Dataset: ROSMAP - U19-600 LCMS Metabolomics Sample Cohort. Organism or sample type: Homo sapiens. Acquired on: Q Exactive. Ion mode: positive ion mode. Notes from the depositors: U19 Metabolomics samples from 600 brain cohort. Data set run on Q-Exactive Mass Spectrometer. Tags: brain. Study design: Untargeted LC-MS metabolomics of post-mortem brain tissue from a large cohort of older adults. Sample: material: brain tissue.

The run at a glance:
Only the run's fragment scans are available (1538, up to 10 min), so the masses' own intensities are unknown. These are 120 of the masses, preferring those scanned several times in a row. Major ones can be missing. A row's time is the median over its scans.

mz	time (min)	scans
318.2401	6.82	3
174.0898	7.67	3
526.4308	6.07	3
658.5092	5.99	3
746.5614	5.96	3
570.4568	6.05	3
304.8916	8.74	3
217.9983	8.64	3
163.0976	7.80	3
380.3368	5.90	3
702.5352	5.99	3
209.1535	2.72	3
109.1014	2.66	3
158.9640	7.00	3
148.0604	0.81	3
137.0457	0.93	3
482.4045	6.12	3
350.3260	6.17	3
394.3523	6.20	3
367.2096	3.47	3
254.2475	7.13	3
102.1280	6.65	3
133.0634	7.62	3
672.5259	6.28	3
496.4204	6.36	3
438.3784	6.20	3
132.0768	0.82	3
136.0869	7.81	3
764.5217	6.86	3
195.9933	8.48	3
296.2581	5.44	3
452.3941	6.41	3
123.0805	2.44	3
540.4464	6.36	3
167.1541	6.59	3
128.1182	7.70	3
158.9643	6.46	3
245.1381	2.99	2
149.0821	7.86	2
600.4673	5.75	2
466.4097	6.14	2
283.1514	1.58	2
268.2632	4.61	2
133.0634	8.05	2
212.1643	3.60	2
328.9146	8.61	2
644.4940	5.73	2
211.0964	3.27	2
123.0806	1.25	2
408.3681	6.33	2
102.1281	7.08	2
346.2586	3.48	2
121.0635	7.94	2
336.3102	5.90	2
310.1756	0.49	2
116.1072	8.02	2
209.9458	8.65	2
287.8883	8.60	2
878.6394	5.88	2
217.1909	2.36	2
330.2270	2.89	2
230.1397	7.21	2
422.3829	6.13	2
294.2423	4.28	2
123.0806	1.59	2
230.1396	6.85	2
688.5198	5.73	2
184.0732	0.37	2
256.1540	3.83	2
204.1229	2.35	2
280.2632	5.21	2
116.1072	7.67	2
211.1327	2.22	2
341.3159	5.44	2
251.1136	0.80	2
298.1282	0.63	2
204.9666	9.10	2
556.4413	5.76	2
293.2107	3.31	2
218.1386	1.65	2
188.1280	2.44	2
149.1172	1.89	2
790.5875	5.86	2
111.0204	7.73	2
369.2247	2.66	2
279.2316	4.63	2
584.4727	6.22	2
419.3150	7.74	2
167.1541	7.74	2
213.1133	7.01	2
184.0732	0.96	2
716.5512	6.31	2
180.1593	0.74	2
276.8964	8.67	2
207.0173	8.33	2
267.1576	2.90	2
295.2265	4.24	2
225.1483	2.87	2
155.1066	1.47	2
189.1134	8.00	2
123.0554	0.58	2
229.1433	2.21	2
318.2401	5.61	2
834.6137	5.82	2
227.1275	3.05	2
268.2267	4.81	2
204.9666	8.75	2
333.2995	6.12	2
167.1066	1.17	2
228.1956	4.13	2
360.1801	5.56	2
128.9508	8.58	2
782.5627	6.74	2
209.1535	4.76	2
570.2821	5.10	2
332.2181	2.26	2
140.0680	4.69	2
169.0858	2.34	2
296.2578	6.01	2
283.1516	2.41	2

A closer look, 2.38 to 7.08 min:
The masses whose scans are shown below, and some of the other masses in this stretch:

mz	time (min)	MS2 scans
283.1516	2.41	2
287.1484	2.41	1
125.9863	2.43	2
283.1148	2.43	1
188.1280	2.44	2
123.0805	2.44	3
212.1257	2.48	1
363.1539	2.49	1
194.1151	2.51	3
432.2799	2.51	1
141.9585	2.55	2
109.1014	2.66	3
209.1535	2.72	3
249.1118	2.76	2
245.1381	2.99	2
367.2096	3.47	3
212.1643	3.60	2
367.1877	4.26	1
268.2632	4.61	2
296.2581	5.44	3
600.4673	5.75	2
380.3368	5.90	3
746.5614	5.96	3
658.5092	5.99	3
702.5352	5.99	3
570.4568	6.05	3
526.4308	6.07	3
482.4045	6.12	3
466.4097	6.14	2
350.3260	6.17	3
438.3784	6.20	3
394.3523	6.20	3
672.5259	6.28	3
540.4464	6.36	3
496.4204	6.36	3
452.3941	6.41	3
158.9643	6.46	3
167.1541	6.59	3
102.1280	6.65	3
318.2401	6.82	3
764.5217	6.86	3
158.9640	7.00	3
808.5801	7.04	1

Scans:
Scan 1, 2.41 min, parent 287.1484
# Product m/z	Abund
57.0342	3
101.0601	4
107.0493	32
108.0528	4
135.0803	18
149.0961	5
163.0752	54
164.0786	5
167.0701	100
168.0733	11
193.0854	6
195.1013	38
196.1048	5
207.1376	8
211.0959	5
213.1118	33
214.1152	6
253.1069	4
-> Likely formula C14H22O6 ([M+H]+, ion C14H23O6+). Confidence 0.86.
Candidates for C14H22O6 [M+H]+, with the chance of each: COc1cc(CCCO)cc(OC)c1OC(CO)CO 0.14; not listed 0.86
Fragment ions: 213.1118: C11H17O4+ (C3H6O2 lost); 211.0959: C11H15O4+ (C3H8O2 lost); 207.1376: C13H19O2+ (CH4O4 lost); 195.1013: C11H15O3+ (C3H8O3 lost); 193.0854: C11H13O3+; 167.0701: C9H11O3+; 149.0961: C10H13O+; 135.0803: C9H11O+; 107.0493: C7H7O+

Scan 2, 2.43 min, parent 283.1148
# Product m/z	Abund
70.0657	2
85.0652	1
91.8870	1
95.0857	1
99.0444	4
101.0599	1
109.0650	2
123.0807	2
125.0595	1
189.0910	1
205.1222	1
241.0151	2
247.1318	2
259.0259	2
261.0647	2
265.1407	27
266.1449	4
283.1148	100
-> Best ion formula, uncertain: C12H20NaO6+. This ion alone may not settle the call.

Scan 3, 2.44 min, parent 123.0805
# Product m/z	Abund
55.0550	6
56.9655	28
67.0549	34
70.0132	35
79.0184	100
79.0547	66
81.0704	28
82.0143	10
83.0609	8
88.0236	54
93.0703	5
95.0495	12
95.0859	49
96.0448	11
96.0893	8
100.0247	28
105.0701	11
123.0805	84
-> Likely formula C8H10O ([M+H]+, ion C8H11O+). Confidence 0.86.
Fragment ions: 123.0805: precursor; 105.0701: C8H9+ (H2O lost); 95.0859: C7H11+ (CO lost); 95.0495: C6H7O+ (C2H4 lost); 93.0703: C7H9+ (CH2O lost); 81.0704: C6H9+ (C2H2O lost); 79.0547: C6H7+ (C2H4O lost); 79.0184: C5H3O+ (C3H8 lost); 67.0549: C5H7+ (C3H4O lost); 55.0550: C4H7+ (C4H4O lost)

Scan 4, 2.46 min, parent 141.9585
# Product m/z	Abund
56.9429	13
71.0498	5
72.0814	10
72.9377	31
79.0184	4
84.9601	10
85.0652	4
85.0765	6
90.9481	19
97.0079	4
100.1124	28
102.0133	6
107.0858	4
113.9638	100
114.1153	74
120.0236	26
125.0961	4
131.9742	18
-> Likely inorganic or metal-containing ion. Confidence 0.80.

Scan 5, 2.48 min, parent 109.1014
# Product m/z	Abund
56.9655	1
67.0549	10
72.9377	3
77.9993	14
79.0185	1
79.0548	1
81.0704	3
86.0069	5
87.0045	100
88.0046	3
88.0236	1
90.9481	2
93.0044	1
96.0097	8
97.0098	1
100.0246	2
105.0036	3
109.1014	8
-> Composition C8H13+; not identified further. A better scan would help confirm this. Much of the strong signal is not assigned to this ion.

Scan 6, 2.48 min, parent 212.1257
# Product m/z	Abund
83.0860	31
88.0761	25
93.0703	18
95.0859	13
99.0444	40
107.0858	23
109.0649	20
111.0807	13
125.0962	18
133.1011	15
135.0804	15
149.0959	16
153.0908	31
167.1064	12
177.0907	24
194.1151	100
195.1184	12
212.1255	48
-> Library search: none. Ranked ion formulas (unconfirmed): C9H19NNaO3+, score 0.23. Neutral losses: H2O to 194.1151. Low-mass fragments fit 88.0761 C4H10NO+, 83.0860 C6H11+.

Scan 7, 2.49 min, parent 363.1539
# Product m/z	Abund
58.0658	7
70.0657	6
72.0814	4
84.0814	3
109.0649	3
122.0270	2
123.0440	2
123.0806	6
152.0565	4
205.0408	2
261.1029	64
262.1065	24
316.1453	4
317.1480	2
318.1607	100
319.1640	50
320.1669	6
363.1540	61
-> Best ion formula, uncertain: C18H21FN3O4+. What was isolated is the M+1 isotope of that ion.

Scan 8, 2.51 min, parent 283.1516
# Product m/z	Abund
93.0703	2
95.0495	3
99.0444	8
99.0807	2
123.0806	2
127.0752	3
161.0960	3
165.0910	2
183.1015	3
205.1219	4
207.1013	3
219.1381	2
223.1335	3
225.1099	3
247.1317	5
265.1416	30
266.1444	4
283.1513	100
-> Likely formula C13H24O5 ([M+Na]+, ion C13H24NaO5+). A better scan would help confirm this. Confidence 0.78.
Fragment ions: 283.1513: precursor; 265.1416: C13H22NaO4+ (H2O lost); 225.1099: C10H18NaO4+ (C3H6O lost); 223.1335: C13H19O3+; 205.1219: C13H17O2+; 183.1015: C10H15O3+; 165.0910: C10H13O2+; 161.0960: C11H13O+; 127.0752: C7H11O2+; 123.0806: C8H11O+; 99.0807: C6H11O+; 99.0444: C5H7O2+; 95.0495: C6H7O+; 93.0703: C7H9+

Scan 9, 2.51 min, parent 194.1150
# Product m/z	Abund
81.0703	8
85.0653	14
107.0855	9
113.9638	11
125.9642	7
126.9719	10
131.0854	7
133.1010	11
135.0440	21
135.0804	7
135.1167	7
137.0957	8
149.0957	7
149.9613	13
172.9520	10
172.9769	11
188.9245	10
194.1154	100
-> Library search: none. No confident formula. Low-mass fragments fit 85.0653 C5H9O+, 81.0703 C6H9+.

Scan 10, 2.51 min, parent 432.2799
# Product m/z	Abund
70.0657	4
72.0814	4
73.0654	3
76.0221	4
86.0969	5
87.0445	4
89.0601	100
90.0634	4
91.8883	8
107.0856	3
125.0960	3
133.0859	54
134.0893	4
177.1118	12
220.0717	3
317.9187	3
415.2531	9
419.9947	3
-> Likely Nonaethylene glycol, OCCOCCOCCOCCOCCOCCOCCOCCOCCO (C18H38O10, [M+NH4]+). Confidence 0.84.
Candidates for C18H38O10 [M+NH4]+, with the chance of each: Nonaethylene glycol, OCCOCCOCCOCCOCCOCCOCCOCCOCCO 0.84; not listed 0.16
Fragment ions: 177.1118: C8H17O4+ from *CCOCCOCCOCCO; 133.0859: C6H13O3+ from *CCOCCOCCO; 89.0601: C4H9O2+ from *CCOCCO; 87.0445: C4H7O2+

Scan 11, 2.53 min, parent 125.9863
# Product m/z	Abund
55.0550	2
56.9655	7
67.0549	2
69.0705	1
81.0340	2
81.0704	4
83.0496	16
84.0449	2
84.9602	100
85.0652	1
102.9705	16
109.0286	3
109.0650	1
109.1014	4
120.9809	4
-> Probably not a sample metabolite as such: calcium adduct ion, CaC3H4NO2+. Confidence 0.65.

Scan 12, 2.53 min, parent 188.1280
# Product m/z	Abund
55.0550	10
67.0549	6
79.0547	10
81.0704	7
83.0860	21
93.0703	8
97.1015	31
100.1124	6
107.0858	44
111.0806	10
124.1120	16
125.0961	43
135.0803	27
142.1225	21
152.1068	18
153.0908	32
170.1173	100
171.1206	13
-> Tentatively 9-amino-9-oxononanoic acid, NC(=O)CCCCCCCC(=O)O (C9H17NO3, [M+H]+). Confidence 0.52.
Candidates for C9H17NO3 [M+H]+, with the chance of each: 9-amino-9-oxononanoic acid, NC(=O)CCCCCCCC(=O)O 0.52; 8-amino-7-oxononanoic acid, CC(N)C(=O)CCCCCC(=O)O 0.07; 8-amino-2-methyl-8-oxooctanoic acid, CC(CCCCCC(N)=O)C(=O)O 0.05; not listed 0.36
Fragment ions: 170.1173: C9H16NO2+ (H2O lost); 153.0908: C9H13O2+ (H2O + NH3 lost); 152.1068: C9H14NO+ (2 H2O lost); 142.1225: C8H16NO+ (CH2O2 lost); 135.0803: C9H11O+ (2 H2O + NH3 lost); 125.0961: C8H13O+ (CH5NO2 lost); 124.1120: C8H14N+ (CH2O2 + H2O lost); 111.0806: C7H11O+ (C2H7NO2 lost); 107.0858: C8H11+; 100.1124: C6H14N+ (C3H4O3 lost); 97.1015: C7H13+ (C2H5NO3 lost); 93.0703: C7H9+; 83.0860: C6H11+; 81.0704: C6H9+; 79.0547: C6H7+; 67.0549: C5H7+; 55.0550: C4H7+

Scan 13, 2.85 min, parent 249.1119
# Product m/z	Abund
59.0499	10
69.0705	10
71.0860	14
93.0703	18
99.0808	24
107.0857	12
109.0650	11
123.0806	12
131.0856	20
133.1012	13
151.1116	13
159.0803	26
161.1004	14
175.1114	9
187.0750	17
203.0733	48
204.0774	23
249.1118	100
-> Composition C14H17O4+; not identified further. Confidence 0.99.
Fragment ions: 249.1118: precursor; 187.0750: C12H11O2+ (C2H6O2 lost); 175.1114: C12H15O+ (C2H2O3 lost); 159.0803: C11H11O+ (C3H6O3 lost); 151.1116: C10H15O+ (C4H2O3 lost); 133.1012: C10H13+; 131.0856: C10H11+; 123.0806: C8H11O+; 109.0650: C7H9O+; 107.0857: C8H11+; 99.0808: C6H11O+; 93.0703: C7H9+; 71.0860: C5H11+; 69.0705: C5H9+; 59.0499: C3H7O+

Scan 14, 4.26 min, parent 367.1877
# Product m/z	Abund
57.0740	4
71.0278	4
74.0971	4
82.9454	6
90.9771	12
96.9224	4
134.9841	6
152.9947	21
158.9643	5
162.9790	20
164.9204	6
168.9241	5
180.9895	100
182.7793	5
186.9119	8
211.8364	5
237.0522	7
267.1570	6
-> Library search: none. Ranked ion formulas (unconfirmed): C16H32O7P+, score 0.46.

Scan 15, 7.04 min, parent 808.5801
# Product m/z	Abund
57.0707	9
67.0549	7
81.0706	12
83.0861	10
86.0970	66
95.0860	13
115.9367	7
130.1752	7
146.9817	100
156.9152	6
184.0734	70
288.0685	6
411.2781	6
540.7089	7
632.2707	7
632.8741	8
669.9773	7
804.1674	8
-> Best ion formula, uncertain: C44H84NNaO8P+. Confidence 0.52.
Fragment ions: 146.9817: C2H5NaO4P+; 95.0860: C7H11+; 86.0970: C5H12N+; 83.0861: C6H11+; 81.0706: C6H9+; 67.0549: C5H7+; 57.0707: C4H9+

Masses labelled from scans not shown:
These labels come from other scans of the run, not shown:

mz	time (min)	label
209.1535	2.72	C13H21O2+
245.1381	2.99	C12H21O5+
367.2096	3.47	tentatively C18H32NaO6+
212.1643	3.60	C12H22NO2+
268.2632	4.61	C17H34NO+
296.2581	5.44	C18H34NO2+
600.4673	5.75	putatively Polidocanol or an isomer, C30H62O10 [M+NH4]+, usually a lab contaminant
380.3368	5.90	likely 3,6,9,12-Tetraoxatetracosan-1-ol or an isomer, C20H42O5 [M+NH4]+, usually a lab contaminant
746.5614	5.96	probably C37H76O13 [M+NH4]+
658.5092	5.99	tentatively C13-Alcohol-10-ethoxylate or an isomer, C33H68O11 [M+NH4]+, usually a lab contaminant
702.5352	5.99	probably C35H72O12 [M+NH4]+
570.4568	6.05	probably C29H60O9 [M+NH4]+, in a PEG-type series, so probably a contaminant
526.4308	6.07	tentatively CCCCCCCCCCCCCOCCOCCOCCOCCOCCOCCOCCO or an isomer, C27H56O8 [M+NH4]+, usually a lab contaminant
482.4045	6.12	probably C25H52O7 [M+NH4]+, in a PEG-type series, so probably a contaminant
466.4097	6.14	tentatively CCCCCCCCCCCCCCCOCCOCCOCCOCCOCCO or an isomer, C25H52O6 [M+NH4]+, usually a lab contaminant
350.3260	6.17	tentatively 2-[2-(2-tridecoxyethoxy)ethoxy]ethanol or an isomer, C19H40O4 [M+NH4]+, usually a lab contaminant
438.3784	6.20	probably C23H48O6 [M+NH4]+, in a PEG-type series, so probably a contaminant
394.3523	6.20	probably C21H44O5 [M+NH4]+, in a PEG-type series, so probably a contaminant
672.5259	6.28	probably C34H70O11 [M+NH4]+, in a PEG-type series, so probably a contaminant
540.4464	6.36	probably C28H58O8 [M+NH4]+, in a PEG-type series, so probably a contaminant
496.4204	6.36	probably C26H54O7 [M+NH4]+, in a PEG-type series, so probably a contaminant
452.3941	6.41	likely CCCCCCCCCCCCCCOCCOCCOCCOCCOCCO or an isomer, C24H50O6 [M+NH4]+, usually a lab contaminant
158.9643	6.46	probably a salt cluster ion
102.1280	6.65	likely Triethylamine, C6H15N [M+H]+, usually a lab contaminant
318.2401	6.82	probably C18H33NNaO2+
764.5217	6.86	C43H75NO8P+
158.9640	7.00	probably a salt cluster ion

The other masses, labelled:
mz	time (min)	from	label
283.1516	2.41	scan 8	probably C13H24O5 [M+Na]+
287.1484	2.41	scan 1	probably C14H22O6 [M+H]+
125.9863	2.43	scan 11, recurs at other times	probably a calcium adduct ion (perhaps background, or a peak's tail)
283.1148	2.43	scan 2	tentatively C12H20NaO6+
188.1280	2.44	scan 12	tentatively 9-amino-9-oxononanoic acid, C9H17NO3 [M+H]+
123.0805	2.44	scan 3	probably C8H10O [M+H]+
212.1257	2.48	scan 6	unlabelled
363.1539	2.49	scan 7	perhaps an isotope peak of C18H21FN3O4+
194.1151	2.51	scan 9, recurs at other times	unlabelled (perhaps background, or a peak's tail)
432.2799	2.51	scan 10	likely Nonaethylene glycol, C18H38O10 [M+NH4]+, usually a lab contaminant
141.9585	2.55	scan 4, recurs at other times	probably an inorganic or metal-containing ion (perhaps background, or a peak's tail)
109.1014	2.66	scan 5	probably C8H13+ (the spectrum may be mixed)
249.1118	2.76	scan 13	C14H17O4+
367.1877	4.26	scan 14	unlabelled
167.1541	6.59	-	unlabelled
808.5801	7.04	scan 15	tentatively C44H84NNaO8P+